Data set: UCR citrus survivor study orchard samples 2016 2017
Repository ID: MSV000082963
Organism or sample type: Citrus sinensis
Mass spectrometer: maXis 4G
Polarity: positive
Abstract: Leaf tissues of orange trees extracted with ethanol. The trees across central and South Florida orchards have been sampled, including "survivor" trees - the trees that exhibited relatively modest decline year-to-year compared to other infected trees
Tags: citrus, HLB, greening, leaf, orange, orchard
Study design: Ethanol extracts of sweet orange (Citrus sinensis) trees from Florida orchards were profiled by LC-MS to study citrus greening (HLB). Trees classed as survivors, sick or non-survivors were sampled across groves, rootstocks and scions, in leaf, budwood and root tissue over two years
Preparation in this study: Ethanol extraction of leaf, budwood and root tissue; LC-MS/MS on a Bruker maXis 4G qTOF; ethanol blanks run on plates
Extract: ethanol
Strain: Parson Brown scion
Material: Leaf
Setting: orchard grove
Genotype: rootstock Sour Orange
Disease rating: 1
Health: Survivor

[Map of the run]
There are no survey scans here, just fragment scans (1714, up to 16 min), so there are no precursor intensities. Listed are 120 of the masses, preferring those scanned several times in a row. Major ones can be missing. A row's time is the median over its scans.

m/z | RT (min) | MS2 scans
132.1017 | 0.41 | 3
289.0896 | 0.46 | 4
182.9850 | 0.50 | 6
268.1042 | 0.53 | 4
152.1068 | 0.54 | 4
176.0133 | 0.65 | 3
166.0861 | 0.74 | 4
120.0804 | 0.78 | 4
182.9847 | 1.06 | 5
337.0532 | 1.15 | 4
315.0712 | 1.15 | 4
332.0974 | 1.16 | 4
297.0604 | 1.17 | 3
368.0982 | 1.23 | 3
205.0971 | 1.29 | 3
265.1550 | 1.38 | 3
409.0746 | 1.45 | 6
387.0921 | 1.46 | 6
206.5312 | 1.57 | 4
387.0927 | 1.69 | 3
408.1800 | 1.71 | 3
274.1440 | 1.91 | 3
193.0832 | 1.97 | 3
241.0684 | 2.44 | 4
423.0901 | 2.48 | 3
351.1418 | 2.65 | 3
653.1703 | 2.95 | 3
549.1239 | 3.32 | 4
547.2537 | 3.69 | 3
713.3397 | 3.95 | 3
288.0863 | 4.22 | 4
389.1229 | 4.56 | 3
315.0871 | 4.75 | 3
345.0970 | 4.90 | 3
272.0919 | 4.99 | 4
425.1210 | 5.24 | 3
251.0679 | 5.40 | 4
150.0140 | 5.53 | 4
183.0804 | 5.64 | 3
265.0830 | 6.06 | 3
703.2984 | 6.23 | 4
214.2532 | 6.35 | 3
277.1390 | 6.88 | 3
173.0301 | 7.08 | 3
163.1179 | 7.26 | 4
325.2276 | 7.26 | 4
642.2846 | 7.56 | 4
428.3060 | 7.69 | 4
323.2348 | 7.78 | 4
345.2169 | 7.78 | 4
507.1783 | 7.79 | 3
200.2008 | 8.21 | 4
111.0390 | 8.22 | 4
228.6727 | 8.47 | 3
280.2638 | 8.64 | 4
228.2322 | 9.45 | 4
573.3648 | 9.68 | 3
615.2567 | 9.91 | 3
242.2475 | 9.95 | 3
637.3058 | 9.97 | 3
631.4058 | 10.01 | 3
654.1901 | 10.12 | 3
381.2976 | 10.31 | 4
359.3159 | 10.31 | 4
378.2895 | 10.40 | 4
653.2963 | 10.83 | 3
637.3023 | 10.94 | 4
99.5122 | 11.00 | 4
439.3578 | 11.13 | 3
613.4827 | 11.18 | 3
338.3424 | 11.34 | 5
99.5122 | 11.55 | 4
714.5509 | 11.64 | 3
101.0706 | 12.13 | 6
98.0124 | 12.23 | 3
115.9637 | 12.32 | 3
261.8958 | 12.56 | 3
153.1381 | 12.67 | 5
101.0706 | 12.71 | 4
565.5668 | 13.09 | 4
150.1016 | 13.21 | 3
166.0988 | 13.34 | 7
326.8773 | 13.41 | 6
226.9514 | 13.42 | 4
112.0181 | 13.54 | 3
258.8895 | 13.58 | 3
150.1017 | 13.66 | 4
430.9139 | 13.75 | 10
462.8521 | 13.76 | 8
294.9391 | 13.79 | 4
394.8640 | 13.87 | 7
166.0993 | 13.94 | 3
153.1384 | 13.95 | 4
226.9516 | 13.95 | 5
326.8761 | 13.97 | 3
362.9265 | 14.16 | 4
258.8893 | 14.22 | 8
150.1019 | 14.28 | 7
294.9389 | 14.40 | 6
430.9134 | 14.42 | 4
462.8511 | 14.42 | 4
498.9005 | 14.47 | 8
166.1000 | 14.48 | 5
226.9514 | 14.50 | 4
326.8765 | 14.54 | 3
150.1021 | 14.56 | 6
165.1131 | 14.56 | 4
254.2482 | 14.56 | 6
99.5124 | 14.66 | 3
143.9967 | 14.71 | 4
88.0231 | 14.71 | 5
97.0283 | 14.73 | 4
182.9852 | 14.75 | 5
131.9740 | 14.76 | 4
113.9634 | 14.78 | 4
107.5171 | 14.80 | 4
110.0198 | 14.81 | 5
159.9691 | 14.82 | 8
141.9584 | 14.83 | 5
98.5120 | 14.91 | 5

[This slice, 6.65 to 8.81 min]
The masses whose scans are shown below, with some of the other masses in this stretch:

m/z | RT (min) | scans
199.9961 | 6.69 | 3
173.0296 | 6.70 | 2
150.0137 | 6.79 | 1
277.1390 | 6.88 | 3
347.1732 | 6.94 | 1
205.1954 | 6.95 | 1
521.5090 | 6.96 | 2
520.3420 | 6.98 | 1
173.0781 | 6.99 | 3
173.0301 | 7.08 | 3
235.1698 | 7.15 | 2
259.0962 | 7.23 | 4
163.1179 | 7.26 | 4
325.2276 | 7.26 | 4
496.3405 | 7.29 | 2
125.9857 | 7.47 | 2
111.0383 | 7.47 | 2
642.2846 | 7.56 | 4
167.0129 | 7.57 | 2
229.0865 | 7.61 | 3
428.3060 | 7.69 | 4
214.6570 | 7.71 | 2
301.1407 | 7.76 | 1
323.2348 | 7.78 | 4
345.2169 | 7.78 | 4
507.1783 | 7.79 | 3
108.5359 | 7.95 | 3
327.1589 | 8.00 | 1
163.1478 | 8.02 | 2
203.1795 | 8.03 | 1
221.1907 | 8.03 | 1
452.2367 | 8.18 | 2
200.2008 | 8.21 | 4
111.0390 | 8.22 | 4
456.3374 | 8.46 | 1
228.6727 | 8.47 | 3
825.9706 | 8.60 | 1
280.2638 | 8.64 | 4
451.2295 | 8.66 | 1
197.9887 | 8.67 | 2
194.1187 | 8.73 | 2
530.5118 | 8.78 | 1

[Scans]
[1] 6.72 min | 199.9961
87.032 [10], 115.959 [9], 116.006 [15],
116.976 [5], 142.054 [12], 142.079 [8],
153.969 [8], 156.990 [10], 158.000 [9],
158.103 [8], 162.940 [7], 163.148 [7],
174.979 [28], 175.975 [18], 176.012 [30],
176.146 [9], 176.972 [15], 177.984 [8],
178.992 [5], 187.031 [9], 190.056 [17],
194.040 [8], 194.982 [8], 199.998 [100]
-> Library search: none. No confident formula. Mass differences fit HNCO to 156.990.

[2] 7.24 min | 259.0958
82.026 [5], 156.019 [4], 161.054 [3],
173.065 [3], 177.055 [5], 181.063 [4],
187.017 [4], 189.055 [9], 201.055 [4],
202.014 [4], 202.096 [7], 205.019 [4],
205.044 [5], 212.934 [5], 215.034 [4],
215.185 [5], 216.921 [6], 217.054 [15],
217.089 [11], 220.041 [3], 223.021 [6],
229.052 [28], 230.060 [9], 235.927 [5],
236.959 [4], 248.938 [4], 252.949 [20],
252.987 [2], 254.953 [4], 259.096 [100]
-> Tentative composition C15H15O4+.

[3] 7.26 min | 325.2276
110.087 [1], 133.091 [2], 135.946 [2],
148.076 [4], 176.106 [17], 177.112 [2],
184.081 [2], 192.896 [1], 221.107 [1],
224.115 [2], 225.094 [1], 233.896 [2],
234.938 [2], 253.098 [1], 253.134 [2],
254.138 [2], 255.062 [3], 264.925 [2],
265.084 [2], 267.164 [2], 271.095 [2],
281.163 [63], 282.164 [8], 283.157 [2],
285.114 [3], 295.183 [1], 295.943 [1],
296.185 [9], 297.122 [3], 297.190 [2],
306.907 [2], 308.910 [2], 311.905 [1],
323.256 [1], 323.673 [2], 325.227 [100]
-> Tentative composition C21H29N2O+. This scan alone may not settle the call.

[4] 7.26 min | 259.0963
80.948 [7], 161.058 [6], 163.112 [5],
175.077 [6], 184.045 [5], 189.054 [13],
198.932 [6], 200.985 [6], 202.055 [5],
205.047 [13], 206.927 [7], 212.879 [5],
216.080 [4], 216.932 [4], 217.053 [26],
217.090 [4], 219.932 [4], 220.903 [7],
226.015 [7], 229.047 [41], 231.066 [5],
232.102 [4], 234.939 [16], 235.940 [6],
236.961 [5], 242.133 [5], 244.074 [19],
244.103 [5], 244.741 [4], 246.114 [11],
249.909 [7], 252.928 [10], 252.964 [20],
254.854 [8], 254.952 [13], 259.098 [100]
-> Tentative composition C15H15O4+. Some main peaks are unassigned, so the spectrum may be mixed.

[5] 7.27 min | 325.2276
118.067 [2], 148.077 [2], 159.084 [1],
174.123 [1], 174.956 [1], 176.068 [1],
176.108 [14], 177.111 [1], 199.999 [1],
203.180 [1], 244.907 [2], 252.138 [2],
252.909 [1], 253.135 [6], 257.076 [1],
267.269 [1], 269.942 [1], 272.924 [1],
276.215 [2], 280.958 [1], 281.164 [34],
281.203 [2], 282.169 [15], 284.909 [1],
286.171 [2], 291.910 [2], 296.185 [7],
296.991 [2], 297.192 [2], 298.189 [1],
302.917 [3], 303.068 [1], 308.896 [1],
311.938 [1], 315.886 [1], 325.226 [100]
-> Fragments: 281.164 C18H21N2O+, 176.108 C11H14NO+. Tentative composition C21H29N2O+. Likely class: Benzene and substituted derivatives.

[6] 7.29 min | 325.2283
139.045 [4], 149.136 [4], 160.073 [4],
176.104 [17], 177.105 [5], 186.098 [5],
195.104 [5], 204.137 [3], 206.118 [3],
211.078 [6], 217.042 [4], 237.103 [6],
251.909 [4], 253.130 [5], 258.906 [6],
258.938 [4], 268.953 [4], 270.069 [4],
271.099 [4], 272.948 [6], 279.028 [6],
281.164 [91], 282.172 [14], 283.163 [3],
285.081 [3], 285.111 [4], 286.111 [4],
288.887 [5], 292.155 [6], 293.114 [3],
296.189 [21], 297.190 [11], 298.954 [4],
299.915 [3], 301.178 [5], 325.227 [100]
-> Tentative composition C21H29N2O+.

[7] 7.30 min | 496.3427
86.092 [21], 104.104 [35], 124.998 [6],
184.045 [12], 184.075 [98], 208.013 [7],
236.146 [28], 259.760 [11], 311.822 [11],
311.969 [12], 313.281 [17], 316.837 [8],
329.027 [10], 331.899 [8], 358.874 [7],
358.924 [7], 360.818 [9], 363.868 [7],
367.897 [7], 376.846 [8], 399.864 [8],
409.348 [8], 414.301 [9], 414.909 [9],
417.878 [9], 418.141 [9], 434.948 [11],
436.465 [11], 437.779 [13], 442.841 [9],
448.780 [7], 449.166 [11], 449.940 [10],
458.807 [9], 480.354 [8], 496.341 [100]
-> Fragments: 414.301 C19H45NO6P+, 184.075 C12H10NO+. Tentative composition C24H51NO7P+.

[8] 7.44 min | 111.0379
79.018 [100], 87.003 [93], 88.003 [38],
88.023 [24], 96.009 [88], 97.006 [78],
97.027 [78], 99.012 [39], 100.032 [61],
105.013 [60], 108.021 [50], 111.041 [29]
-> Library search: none. No confident formula.

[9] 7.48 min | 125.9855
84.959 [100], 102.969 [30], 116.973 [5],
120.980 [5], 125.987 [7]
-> Likely calcium adduct ion: CaC3H4NO2+.

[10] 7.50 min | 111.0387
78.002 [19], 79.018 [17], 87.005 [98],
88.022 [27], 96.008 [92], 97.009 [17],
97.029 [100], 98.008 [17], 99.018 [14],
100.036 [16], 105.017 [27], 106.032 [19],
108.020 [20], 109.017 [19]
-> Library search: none. No confident formula.

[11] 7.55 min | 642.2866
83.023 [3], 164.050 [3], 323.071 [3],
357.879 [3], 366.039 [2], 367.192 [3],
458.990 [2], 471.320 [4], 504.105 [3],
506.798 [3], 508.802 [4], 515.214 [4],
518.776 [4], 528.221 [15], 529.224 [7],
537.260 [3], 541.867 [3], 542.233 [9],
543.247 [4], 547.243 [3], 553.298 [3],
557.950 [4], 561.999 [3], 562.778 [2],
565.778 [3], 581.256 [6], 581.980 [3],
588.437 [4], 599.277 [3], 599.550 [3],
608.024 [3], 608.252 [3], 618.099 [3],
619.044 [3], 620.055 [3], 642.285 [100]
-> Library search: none. No confident formula. Mass differences fit HNCO to 599.277. Low-mass fragments fit 83.023 C3H3N2O+.

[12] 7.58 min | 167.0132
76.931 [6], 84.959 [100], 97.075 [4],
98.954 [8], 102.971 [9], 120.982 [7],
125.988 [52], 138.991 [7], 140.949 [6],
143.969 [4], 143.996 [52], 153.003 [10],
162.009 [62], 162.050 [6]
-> Likely inorganic or metal-containing ion.

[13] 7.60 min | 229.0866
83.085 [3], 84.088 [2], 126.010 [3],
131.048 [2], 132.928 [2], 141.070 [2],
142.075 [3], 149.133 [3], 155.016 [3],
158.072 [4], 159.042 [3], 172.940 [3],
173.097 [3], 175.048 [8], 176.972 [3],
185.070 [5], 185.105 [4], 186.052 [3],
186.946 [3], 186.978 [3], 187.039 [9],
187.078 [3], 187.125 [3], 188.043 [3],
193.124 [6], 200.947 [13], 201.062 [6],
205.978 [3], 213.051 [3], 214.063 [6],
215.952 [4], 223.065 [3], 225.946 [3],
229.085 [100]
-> Composition C14H13O3+; not identified further. This scan alone may not settle the call.

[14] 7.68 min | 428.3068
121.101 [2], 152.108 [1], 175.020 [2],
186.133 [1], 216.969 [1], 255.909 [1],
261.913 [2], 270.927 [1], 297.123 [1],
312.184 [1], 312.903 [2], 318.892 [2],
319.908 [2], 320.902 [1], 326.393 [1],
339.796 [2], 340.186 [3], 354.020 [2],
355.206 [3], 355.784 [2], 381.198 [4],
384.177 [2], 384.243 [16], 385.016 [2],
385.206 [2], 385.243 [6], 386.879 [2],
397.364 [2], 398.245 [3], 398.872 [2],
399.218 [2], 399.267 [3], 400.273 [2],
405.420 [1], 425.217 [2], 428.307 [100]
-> Tentative composition C29H38N3+. This scan alone may not settle the call.

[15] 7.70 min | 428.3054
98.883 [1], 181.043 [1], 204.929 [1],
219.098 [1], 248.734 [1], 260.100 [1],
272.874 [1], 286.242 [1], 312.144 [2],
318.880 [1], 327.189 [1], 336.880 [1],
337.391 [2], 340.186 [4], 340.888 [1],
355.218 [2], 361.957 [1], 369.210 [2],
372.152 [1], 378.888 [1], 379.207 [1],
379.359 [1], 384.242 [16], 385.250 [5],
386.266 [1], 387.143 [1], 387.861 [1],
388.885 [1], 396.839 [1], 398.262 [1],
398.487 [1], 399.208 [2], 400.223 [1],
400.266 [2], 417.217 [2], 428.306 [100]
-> Tentative composition C29H38N3+.

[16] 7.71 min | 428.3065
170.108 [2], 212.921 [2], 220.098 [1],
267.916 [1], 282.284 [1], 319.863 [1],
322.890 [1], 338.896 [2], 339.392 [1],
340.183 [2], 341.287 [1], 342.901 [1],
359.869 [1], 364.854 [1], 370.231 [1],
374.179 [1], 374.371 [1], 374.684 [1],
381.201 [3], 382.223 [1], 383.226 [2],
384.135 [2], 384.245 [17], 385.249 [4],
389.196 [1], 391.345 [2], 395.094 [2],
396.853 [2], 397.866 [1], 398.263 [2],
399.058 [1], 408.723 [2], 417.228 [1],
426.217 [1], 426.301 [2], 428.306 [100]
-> Tentative composition C29H38N3+.

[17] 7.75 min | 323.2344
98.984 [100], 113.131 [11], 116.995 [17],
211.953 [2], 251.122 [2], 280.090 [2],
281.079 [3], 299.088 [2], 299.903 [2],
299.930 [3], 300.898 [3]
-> Likely formula C16H35O4P ([M+H]+, ion C16H36O4P+). Likely class: Organic phosphoric acids and derivatives. This scan alone may not settle the call.
Ranked candidates for C16H35O4P [M+H]+: Bis(2-ethylhexyl) phosphate, CCCCC(CC)COP(=O)(O)OCC(CC)CCCC: 0.26; not listed: 0.74

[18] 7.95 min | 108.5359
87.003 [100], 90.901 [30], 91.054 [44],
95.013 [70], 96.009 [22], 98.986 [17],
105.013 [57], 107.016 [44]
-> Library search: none. No confident formula.

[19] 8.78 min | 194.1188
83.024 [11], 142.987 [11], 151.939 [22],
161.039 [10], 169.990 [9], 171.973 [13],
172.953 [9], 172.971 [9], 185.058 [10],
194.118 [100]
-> Tentative composition C11H16NO2+. This scan alone may not settle the call.

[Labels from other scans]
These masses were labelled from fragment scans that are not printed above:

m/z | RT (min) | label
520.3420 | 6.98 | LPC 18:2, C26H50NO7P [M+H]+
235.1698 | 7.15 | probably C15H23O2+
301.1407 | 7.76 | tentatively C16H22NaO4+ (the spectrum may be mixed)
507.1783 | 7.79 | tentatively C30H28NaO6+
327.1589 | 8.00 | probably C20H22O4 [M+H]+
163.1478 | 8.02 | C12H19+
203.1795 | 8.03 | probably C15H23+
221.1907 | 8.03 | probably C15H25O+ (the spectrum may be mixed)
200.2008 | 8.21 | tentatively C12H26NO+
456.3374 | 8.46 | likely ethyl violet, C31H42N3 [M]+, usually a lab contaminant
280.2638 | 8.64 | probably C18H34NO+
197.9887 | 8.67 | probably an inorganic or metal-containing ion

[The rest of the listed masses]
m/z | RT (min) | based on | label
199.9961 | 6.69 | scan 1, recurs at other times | no label (perhaps background, or a peak's tail)
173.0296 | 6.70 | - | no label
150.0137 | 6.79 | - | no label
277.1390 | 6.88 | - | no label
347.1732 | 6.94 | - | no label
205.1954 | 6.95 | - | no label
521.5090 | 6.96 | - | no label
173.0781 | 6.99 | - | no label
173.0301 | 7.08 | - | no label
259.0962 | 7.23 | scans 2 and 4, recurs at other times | tentatively C15H15O4+ (perhaps background, or a peak's tail)
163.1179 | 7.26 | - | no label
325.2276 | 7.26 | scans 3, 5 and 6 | tentatively C21H29N2O+
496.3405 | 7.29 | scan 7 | tentatively C24H51NO7P+
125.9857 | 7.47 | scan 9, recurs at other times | probably a calcium adduct ion (perhaps background, or a peak's tail)
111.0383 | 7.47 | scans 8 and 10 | no label
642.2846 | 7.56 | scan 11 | no label
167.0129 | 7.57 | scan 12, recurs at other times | probably an inorganic or metal-containing ion (perhaps background, or a peak's tail)
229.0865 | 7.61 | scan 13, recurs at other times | probably C14H13O3+ (perhaps background, or a peak's tail)
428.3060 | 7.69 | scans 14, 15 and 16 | tentatively C29H38N3+
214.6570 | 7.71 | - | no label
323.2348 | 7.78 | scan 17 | probably C16H35O4P [M+H]+
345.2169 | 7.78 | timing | probably [M+Na]+ of the molecule that gives 323.2348 (C16H35O4P)
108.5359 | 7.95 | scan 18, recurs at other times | no label (perhaps background, or a peak's tail)
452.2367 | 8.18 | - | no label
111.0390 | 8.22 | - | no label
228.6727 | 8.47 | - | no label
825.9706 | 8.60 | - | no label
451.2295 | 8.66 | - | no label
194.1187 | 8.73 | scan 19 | tentatively C11H16NO2+
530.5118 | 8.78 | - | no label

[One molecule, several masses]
- At 7.78 min, 2 masses probably come from one molecule, C16H35O4P: 323.2348 [M+H]+ and 345.2169 [M+Na]+.